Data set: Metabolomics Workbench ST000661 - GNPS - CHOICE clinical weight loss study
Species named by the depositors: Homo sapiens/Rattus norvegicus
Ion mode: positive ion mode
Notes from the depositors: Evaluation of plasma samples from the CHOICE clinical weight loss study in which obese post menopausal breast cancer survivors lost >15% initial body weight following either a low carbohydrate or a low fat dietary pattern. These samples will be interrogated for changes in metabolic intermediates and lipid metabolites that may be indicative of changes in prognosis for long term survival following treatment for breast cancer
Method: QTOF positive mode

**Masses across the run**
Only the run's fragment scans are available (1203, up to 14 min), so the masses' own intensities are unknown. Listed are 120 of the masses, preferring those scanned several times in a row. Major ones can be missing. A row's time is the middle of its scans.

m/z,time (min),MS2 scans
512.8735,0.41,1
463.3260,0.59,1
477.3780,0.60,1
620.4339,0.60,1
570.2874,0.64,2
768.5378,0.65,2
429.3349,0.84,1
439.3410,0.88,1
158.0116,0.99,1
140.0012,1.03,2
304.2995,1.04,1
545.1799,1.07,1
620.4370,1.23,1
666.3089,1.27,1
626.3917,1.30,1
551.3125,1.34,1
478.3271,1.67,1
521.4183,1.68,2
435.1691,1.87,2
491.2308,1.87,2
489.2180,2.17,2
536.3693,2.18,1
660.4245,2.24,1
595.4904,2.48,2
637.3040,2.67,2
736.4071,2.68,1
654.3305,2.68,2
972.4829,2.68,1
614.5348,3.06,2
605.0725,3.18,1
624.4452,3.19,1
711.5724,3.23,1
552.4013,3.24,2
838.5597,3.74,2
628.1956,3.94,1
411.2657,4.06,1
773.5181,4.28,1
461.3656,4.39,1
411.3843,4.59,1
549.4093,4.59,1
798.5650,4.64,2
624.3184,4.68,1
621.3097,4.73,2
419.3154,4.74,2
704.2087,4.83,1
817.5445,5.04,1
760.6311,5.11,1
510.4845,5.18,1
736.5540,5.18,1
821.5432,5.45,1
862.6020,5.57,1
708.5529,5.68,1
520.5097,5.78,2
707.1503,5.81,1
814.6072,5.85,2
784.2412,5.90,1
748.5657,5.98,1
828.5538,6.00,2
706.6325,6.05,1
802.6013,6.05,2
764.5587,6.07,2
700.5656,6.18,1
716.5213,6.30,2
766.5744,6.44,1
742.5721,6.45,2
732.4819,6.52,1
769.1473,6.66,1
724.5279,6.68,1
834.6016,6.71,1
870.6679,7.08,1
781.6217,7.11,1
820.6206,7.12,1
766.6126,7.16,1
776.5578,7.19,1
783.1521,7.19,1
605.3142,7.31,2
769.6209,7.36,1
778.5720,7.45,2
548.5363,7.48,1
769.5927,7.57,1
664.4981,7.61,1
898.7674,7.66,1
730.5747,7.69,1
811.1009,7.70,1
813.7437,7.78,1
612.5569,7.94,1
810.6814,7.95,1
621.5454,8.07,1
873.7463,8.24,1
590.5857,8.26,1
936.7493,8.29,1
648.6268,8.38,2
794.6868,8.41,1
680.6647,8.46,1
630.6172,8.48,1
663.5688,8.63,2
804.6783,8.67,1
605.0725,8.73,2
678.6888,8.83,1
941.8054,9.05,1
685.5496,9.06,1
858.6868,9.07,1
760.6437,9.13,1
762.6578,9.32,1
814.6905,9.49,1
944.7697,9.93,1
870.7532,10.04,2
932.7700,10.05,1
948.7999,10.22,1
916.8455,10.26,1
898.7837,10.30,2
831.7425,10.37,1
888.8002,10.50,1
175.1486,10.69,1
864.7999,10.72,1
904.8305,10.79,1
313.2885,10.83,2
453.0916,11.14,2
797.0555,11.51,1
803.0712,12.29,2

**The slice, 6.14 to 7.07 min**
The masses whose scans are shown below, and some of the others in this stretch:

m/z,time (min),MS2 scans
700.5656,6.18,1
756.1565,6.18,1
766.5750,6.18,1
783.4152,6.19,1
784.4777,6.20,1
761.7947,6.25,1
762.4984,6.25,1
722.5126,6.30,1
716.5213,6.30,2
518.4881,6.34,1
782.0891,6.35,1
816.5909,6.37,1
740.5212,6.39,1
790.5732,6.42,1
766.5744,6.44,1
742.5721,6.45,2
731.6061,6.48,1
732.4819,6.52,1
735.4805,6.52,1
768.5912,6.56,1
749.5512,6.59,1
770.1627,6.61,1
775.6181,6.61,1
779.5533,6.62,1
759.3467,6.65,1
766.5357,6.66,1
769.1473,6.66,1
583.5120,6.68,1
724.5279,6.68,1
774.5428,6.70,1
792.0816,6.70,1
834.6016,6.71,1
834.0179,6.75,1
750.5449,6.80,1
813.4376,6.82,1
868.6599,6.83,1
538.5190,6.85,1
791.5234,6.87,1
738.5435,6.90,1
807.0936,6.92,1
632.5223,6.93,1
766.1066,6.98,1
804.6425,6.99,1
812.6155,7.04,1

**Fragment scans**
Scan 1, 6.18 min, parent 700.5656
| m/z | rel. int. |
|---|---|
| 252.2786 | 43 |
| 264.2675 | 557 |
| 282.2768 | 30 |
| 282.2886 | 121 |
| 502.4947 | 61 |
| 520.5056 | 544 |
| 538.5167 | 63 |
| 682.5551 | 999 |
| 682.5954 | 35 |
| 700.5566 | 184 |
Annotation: Tentative composition C40H78NO8+. A better scan would help confirm this.

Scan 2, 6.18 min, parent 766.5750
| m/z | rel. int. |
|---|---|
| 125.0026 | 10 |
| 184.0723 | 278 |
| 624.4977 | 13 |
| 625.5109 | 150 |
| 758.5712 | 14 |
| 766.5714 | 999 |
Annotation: Lipid: PC O-36:5 (C44H80NO7P, [M+H]+).
Fragment ions: 766.5714 C44H81NO7P+ (precursor) | 624.4977 C33H71NO7P+

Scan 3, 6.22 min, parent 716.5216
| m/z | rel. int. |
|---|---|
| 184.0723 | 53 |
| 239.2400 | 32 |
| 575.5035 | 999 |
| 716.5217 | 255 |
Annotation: The ion is C39H75NO8P+.
Fragment ions: 716.5217 C39H75NO8P+ (precursor) | 575.5035 C37H67O4+

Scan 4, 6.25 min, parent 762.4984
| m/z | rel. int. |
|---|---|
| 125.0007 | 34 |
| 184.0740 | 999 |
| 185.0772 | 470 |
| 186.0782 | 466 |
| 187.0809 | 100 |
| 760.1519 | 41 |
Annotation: Tentative composition C41H74NNaO8P+.

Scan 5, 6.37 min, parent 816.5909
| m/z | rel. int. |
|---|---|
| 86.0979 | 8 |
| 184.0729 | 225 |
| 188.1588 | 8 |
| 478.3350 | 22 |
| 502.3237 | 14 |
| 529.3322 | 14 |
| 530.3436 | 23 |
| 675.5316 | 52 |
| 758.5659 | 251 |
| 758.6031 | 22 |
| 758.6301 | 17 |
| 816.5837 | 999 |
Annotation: Likely the lipid PC O-38:5 (C46H84NO7P, [M+Na]+). This ion alone may not settle the call.
Fragment ions: 816.5837 C46H84NNaO7P+ (precursor) | 758.5659 C46H79O6P+• | 529.3322 C28H50O7P+

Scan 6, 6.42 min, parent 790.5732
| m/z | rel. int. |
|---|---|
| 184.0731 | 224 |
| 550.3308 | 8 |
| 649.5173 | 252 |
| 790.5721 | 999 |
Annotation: Likely the lipid PC O-38:7 (C46H80NO7P, [M+H]+).
Fragment ions: 790.5721 C46H81NO7P+ (precursor) | 184.0731 C5H15NO4P+

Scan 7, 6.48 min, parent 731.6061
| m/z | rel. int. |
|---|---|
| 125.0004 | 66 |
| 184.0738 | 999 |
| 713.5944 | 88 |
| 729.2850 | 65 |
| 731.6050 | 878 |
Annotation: sphingomyelin; SM 36:1;O2; C41H83N2O6P; [M+H]+.
Fragment ions: 731.6050 C41H84N2O6P+ (precursor) | 713.5944 C41H82N2O5P+ (H2O lost) | 184.0738 C5H15NO4P+ | 125.0004 C2H6O4P+

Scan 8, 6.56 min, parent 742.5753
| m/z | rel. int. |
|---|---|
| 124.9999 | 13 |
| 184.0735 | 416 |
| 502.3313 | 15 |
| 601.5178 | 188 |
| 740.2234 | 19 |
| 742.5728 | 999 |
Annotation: ether phosphatidylcholine; PC O-34:3; C42H80NO7P; [M+H]+.
Fragment ions: 742.5728 C42H81NO7P+ (precursor) | 601.5178 C39H69O4+ | 184.0735 C5H15NO4P+

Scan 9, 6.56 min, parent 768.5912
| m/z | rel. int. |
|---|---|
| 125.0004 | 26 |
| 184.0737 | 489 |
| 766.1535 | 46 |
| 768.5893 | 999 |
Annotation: ether phosphatidylcholine; PC O-36:4; C44H82NO7P; [M+H]+.
Fragment ions: 768.5893 C44H83NO7P+ (precursor) | 184.0737 C5H15NO4P+ | 125.0004 C2H6O4P+

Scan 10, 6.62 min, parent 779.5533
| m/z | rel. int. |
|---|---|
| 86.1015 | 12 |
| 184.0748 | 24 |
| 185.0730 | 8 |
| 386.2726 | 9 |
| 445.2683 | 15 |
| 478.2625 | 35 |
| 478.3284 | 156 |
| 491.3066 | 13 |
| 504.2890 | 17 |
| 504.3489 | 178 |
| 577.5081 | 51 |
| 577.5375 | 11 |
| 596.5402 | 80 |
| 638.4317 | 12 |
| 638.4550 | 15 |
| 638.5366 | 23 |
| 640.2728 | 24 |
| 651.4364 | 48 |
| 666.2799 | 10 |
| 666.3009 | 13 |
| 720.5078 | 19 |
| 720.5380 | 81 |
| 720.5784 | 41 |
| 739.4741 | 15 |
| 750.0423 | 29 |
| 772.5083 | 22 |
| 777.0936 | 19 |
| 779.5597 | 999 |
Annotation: Tentative composition C40H80N2O10P+.
Fragment ions: 779.5597 C40H80N2O10P+ (precursor) | 638.5366 C38H72NO6+ | 504.3489 C26H51NO6P+ | 478.3284 C24H49NO6P+ | 445.2683 C18H42N2O8P+ | 184.0748 C5H15NO4P+

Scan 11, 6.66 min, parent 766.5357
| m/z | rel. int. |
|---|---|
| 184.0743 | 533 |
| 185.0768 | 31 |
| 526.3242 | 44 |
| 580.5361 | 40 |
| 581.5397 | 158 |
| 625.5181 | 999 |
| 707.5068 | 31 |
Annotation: The ion is C43H77NO8P+.

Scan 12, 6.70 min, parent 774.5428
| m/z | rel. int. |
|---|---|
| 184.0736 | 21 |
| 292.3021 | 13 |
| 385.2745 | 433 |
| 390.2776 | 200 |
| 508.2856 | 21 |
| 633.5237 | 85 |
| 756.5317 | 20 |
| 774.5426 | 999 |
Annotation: Likely formula C45H76NO7P ([M+H]+, ion C45H77NO7P+). Likely class: Glycerophospholipids.
Fragment ions: 774.5426 C45H77NO7P+ (precursor) | 756.5317 C45H75NO6P+ (H2O lost) | 508.2856 C27H43NO6P+ | 184.0736 C5H15NO4P+

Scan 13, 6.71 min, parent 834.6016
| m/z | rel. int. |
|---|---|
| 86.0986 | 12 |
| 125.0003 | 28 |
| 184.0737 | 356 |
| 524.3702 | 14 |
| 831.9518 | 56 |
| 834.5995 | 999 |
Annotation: PC 40:6, C48H84NO8P, [M+H]+; phosphatidylcholine by its class-specific fragments. Sum composition; the individual chains are not resolved.
Fragment ions: 834.5995 C48H85NO8P+ (precursor) | 184.0737 C5H15NO4P+ | 125.0003 C2H6O4P+

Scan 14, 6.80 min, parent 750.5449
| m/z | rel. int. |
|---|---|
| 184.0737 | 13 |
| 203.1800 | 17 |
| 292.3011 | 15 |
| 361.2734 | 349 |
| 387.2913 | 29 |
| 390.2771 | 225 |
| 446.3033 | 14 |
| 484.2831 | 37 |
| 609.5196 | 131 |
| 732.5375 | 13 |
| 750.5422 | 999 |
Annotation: Likely formula C43H76NO7P ([M+H]+, ion C43H77NO7P+).
Fragment ions: 750.5422 C43H77NO7P+ (precursor) | 484.2831 C25H43NO6P+ | 390.2771 C20H41NO4P+ | 387.2913 C25H39O3+ | 361.2734 C23H37O3+ | 292.3011 C20H38N+ | 203.1800 C15H23+

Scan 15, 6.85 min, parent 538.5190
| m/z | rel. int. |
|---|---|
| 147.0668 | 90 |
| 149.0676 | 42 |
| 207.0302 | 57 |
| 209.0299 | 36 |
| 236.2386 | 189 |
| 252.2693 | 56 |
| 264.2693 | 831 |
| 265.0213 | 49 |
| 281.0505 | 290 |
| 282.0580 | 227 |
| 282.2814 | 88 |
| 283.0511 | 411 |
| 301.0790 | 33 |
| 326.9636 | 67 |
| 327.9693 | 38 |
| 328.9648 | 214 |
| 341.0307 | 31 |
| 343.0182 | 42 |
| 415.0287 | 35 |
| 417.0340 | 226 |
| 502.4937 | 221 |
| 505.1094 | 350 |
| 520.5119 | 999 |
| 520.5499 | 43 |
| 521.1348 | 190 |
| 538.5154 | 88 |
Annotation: The fragments point to ceramide: Cer 18:1;O2/16:0, C34H67NO3, [M+H]+.
Fragment ions: 538.5154 C34H68NO3+ (precursor) | 520.5119 C34H66NO2+ (H2O lost) | 282.2814 C18H36NO+ | 264.2693 C18H34N+ | 252.2693 C17H34N+ | 236.2386 C16H30N+

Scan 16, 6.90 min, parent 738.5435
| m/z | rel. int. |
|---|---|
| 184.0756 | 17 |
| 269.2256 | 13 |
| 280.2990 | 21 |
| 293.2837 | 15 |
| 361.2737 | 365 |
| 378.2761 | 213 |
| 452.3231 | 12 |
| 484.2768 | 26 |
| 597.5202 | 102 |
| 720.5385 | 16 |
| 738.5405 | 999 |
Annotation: Likely formula C42H76NO7P ([M+H]+, ion C42H77NO7P+).
Fragment ions: 738.5405 C42H77NO7P+ (precursor) | 720.5385 C42H75NO6P+ (H2O lost) | 378.2761 C19H41NO4P+ | 361.2737 C23H37O3+ | 293.2837 C20H37O+ | 280.2990 C19H38N+ | 184.0756 C12H10NO+

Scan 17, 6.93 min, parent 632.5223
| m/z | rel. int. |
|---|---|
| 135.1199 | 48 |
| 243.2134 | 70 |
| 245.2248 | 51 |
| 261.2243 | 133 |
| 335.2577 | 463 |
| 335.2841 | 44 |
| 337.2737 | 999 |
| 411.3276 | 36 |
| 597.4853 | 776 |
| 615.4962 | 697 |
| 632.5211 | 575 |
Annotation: diacylglycerol; DG 18:2_18:3; C39H66O5; [M+NH4]+.
Fragment ions: 632.5211 C39H70NO5+ (precursor) | 615.4962 C39H67O5+ (NH3 lost) | 597.4853 C39H65O4+ (H2O + NH3 lost) | 337.2737 C21H37O3+ | 335.2577 C21H35O3+

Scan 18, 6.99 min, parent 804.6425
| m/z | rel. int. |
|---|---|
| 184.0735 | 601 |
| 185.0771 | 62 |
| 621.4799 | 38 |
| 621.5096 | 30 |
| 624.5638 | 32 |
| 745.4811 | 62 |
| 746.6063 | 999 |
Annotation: Lipid: PC 37:0 (C45H90NO8P, [M+H]+).
Fragment ions: 746.6063 C42H85NO7P+ (C3H6O lost) | 184.0735 C5H15NO4P+

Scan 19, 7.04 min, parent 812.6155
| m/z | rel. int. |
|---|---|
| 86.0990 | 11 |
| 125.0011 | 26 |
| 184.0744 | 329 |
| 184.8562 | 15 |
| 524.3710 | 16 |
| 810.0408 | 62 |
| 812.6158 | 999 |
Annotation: Lipid: PC 38:3 (C46H86NO8P, [M+H]+).
Fragment ions: 812.6158 C46H87NO8P+ (precursor) | 524.3710 C26H55NO7P+ | 184.0744 C5H15NO4P+ | 125.0011 C2H6O4P+

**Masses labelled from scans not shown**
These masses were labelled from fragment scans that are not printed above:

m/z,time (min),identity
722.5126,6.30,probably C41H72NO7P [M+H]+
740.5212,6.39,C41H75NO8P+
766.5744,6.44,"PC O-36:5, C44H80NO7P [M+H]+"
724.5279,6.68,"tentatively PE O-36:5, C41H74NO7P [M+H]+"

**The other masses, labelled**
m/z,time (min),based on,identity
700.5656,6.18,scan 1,tentatively C40H78NO8+
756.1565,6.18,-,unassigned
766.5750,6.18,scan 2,"PC O-36:5, C44H80NO7P [M+H]+"
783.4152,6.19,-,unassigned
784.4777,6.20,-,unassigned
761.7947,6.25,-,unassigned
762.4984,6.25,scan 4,tentatively C41H74NNaO8P+
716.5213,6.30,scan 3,C39H75NO8P+
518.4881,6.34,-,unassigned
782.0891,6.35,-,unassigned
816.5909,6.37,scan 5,"likely PC O-38:5, C46H84NO7P [M+Na]+"
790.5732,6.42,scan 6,"likely PC O-38:7, C46H80NO7P [M+H]+"
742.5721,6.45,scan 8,"PC O-34:3, C42H80NO7P [M+H]+"
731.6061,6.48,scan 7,"SM 36:1;O2, C41H83N2O6P [M+H]+"
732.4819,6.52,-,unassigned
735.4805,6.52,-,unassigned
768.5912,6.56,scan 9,"PC O-36:4, C44H82NO7P [M+H]+"
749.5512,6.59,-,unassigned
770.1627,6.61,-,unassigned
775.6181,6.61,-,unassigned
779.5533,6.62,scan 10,tentatively C40H80N2O10P+
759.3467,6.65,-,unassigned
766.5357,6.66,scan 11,probably C43H77NO8P+
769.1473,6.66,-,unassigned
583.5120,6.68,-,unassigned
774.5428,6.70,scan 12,probably C45H76NO7P [M+H]+
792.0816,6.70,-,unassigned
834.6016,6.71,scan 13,"PC 40:6, C48H84NO8P [M+H]+"
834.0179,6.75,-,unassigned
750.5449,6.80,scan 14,probably C43H76NO7P [M+H]+
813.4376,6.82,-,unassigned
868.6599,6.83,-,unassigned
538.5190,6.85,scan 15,"Cer 18:1;O2/16:0, C34H67NO3 [M+H]+"
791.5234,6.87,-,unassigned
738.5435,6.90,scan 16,probably C42H76NO7P [M+H]+
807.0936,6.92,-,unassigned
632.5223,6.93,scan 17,"DG 18:2_18:3, C39H66O5 [M+NH4]+"
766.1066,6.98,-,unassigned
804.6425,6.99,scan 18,"PC 37:0, C45H90NO8P [M+H]+"
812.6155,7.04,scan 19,"PC 38:3, C46H86NO8P [M+H]+"